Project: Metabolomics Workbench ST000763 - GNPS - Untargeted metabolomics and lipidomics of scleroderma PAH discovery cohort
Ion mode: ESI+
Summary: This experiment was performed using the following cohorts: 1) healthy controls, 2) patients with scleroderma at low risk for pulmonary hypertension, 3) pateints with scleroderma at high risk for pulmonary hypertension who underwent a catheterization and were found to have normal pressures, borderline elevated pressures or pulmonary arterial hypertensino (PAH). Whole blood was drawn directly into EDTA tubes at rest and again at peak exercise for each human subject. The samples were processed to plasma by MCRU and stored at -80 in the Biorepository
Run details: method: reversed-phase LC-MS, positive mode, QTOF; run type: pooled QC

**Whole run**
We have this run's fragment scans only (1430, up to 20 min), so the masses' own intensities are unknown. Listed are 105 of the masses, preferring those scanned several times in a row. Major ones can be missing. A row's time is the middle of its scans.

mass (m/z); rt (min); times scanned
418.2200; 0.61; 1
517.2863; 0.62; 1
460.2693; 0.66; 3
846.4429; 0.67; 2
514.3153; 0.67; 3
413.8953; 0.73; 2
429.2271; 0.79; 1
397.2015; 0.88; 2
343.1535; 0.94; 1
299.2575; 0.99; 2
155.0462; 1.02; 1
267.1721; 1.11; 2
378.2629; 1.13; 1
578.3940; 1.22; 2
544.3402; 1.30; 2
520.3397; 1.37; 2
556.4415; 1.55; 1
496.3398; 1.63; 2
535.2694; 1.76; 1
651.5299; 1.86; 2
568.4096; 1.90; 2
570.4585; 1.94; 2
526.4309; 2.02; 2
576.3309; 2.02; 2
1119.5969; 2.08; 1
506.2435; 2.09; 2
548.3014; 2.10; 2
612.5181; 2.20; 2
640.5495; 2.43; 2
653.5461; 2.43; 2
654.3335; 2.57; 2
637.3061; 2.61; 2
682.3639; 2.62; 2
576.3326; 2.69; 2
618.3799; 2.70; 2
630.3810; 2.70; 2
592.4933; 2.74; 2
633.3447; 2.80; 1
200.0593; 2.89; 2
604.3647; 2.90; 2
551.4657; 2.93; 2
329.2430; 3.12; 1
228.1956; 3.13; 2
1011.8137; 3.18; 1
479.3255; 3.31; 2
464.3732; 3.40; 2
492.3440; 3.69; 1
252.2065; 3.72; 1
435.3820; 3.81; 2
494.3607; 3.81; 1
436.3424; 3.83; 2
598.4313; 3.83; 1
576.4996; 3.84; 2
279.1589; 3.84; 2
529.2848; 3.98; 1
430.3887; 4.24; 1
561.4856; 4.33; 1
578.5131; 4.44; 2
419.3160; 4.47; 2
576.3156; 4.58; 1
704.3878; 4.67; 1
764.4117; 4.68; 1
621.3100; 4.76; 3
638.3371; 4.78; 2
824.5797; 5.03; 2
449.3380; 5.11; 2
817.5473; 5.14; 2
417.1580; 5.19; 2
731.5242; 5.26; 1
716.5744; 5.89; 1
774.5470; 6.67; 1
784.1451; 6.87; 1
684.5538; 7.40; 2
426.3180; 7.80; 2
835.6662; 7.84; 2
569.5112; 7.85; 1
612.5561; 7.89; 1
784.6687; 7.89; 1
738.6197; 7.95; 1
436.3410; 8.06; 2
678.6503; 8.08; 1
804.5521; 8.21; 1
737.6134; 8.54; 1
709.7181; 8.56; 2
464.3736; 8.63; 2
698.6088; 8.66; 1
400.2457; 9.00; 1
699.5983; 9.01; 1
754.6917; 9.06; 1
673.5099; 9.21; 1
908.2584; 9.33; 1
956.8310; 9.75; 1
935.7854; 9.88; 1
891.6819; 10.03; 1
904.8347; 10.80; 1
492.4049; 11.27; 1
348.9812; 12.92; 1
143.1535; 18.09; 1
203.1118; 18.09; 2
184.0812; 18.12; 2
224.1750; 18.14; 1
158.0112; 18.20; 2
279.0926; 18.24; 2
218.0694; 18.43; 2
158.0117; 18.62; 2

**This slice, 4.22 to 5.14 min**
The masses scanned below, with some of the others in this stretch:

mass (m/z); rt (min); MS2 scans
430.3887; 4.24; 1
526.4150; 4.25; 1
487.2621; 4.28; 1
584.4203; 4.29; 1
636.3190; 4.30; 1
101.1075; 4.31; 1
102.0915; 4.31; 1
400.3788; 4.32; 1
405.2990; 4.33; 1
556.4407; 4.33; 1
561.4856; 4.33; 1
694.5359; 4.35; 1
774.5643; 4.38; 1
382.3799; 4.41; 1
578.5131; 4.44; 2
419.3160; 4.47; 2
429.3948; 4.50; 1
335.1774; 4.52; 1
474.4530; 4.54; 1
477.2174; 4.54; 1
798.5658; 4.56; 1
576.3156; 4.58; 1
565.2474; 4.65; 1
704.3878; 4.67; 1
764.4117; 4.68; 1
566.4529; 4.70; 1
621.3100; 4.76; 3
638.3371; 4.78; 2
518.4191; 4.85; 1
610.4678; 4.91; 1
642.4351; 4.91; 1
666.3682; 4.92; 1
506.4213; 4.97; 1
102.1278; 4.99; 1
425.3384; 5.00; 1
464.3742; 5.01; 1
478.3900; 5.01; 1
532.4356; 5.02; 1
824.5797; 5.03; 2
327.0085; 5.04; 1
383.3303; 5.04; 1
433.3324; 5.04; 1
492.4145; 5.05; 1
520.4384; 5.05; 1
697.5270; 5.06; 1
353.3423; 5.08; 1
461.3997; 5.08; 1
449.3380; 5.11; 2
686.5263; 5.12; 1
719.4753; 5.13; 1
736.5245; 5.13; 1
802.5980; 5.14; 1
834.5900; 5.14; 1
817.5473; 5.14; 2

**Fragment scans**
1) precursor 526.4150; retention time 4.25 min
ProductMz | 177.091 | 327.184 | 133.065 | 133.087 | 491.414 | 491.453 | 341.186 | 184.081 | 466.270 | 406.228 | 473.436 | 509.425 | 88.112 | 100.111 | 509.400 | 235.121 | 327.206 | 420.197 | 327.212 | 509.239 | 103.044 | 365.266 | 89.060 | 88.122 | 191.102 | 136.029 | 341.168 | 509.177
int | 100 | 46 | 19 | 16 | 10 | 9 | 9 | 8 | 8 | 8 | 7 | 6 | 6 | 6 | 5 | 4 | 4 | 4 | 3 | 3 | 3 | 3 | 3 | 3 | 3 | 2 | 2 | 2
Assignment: Low-mass fragments fit 133.087 C6H13O3+, 88.112 C5H14N+. Often a marker: 133.087 (polyethylene glycol unit); isomers are possible.

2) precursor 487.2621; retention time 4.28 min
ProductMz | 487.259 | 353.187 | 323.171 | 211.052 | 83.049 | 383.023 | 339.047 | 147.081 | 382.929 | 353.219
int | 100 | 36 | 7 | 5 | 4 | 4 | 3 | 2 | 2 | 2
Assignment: Ranked ion formulas (unconfirmed): C27H39N2O4S+, score 0.16.

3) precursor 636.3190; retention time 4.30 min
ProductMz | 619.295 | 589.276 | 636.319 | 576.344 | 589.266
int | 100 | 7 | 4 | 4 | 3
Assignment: Ranked ion formulas (unconfirmed): C36H47ClN3O5+, score 0.10. Mass differences fit NH3 to 619.295.

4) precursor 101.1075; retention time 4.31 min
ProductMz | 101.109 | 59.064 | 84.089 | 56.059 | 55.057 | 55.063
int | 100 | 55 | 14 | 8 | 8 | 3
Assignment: Ion formula probably C5H13N2+. May be an in-source fragment.

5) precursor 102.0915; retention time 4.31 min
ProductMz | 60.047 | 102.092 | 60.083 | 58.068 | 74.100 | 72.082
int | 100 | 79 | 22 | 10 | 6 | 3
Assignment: Ion formula probably C5H12NO+.

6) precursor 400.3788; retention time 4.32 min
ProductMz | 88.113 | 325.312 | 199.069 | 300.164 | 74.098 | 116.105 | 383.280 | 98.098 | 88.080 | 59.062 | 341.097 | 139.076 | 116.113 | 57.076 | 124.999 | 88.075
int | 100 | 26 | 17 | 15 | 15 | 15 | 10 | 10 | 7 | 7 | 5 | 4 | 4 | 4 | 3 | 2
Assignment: Ranked ion formulas (unconfirmed): C24H50NO3+, score 0.35. Low-mass fragments fit 88.113 C5H14N+.

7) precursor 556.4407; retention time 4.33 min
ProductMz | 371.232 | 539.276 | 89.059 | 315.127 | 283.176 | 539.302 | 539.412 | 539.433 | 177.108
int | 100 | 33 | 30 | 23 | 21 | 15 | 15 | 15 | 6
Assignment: C28H62NO9+; most likely C28H58O9 as [M+NH4]+. No structure assigned.

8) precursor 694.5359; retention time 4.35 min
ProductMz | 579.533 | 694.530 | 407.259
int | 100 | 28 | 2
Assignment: The ion is C37H77NO8P+.

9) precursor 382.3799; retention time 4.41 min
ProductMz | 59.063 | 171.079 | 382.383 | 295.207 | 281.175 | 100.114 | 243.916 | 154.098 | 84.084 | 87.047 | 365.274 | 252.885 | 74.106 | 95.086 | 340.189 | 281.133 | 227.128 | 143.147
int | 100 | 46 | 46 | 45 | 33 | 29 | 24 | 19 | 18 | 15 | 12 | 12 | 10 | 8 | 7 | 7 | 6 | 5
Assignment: Low-mass fragments fit 154.098 C7H12N3O+, 95.086 C7H11+.

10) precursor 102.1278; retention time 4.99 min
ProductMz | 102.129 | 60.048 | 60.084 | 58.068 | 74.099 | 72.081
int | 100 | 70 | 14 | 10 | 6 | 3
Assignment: Ion formula probably C6H16N+.

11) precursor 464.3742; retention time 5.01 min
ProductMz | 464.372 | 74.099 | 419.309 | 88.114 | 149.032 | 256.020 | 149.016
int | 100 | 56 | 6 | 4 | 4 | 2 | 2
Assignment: Ion formula probably C28H50NO4+. A better scan would help confirm this.

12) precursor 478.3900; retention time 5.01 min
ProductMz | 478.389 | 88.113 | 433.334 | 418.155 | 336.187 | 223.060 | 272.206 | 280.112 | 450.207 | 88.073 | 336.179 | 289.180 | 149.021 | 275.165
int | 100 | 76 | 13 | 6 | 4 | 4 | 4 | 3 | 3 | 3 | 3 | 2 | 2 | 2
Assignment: Ion formula probably C29H52NO4+. A better scan would help confirm this. Confidence 0.84.
Peaks: m/z 478.389 C29H52NO4+ precursor | m/z 433.334 C27H45O4+ loss of C2H7N | m/z 88.113 C5H14N+

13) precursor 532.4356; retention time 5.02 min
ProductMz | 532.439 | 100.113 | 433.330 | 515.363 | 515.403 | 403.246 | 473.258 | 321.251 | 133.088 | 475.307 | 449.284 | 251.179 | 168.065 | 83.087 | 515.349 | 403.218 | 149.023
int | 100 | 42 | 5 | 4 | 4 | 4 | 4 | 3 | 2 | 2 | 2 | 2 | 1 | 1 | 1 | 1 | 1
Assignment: Ranked ion formulas (unconfirmed): C33H58NO4+, score 0.37. Low-mass fragments fit 100.113 C6H14N+.

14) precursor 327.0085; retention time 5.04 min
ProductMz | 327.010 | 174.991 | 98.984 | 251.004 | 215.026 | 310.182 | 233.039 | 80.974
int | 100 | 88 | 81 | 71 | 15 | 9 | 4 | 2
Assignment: The ion is C9H19Cl3O4P+. A better scan would help confirm this.

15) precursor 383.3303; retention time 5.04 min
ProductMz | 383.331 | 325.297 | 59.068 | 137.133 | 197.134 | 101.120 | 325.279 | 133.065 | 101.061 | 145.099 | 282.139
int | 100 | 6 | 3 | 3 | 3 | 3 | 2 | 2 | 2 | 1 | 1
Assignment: Low-mass fragments fit 137.133 C10H17+, 101.061 C5H9O2+.

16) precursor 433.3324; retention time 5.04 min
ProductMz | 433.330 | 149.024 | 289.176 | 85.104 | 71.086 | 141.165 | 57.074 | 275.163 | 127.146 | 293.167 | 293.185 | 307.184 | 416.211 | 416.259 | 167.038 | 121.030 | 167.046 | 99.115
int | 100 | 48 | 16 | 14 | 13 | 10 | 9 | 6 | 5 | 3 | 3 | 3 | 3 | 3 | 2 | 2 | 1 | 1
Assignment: C27H45O4+; most likely C27H44O4 as [M+H]+. No structure assigned. A better scan would help confirm this. Confidence 0.78.
Ranked candidates for C27H44O4 [M+H]+: CC(CCCOC(=O)c1ccccc1C(=O)OCCC(C)CC(C)(C)C)CC(C)(C)C (in silico) 7% | CCCOC(=O)CCC(C)C1CCC2C3CCC4CC(=O)CCC4(C)C3CC(O)C12C 4% | CC(C)CCCCCCCOC(=O)c1ccccc1C(=O)OCCCCCCC(C)C 3% | other 86%
Peaks: m/z 433.330 C27H45O4+ precursor | m/z 149.024 C8H5O3+ | m/z 141.165 C10H21+ | m/z 71.086 C5H11+

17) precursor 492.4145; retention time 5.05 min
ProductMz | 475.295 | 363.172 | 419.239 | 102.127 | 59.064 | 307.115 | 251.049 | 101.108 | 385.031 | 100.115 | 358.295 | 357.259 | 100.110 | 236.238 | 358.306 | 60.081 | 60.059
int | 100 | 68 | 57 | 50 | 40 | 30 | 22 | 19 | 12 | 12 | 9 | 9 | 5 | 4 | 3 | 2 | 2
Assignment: Low-mass fragments fit 102.127 C6H16N+, 101.108 C5H13N2+.

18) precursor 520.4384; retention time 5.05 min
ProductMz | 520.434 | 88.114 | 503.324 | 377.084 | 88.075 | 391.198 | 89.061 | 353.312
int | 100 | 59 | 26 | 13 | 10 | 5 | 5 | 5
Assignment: Low-mass fragments fit 89.061 C4H9O2+, 88.075 C4H10NO+.

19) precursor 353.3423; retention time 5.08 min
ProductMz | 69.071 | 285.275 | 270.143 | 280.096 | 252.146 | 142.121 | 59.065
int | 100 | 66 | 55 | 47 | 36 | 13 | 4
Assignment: Ion formula probably C23H45O2+.

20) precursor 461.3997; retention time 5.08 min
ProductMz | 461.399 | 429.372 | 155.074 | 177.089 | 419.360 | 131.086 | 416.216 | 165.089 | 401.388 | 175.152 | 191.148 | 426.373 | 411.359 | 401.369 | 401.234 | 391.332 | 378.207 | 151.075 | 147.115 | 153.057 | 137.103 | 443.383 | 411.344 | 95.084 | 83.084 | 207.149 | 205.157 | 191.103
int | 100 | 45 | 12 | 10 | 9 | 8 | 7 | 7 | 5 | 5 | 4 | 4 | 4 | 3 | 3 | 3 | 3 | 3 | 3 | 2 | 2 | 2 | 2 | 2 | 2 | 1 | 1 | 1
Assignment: The ion is C30H53O3+. A better scan would help confirm this.

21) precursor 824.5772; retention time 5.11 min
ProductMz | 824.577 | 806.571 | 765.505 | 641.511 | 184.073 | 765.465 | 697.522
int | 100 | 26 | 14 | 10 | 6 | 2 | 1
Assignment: A weak lead: PC 38:5;O, C46H82NO9P, [M+H]+. Confidence 0.59.
Peaks: m/z 824.577 C46H83NO9P+ precursor | m/z 806.571 C46H81NO8P+ loss of H2O | m/z 765.505 C43H74O9P+ loss of C3H9N | m/z 184.073 C5H15NO4P+

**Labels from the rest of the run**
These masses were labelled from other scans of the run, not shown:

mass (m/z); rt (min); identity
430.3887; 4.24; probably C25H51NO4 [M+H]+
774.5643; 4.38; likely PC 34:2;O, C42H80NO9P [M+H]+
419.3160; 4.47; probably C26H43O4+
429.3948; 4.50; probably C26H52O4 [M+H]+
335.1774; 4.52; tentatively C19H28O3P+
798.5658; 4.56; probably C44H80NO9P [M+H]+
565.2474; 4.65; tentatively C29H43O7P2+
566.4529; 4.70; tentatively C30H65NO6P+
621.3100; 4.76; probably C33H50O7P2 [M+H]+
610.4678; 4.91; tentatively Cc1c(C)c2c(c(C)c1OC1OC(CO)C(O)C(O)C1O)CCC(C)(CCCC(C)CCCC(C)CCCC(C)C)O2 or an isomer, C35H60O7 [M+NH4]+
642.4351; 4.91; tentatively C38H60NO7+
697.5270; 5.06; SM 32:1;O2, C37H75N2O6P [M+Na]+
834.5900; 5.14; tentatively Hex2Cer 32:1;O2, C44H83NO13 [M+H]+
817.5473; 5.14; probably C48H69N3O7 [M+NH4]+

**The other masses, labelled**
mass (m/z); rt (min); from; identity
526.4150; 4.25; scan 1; unknown
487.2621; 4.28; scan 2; unknown
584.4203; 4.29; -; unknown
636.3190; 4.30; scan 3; unknown
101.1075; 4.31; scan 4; tentatively C5H13N2+
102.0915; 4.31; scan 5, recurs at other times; tentatively C5H12NO+ (perhaps background, or a peak's tail)
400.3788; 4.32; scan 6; unknown
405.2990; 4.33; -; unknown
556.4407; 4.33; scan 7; probably C28H58O9 [M+NH4]+
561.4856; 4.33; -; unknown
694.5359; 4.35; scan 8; probably C37H77NO8P+
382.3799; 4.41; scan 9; unknown
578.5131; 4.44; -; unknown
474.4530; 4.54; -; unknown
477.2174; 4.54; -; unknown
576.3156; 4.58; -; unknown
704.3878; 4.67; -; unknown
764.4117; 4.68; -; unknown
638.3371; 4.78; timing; probably [M+NH4]+ of the molecule that gives 621.3100 (C33H50O7P2)
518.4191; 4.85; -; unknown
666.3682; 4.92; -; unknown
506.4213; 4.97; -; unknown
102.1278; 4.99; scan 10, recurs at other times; tentatively C6H16N+ (perhaps background, or a peak's tail)
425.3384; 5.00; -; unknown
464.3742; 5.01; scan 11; tentatively C28H50NO4+
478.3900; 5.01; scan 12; tentatively C29H52NO4+
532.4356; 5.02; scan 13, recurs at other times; unknown (perhaps background, or a peak's tail)
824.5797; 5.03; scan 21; tentatively PC 38:5;O, C46H82NO9P [M+H]+
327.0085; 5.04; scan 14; probably C9H19Cl3O4P+
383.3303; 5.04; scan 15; unknown
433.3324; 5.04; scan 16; probably C27H44O4 [M+H]+
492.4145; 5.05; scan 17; unknown
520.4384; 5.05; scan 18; unknown
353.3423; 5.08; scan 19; tentatively C23H45O2+
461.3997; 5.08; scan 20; probably C30H53O3+
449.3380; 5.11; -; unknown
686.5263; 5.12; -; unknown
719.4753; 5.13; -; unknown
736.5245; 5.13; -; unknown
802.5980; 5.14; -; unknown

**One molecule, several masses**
- At 4.76 min, 2 masses probably come from one molecule, C33H50O7P2: 621.3100 [M+H]+ and 638.3371 [M+NH4]+.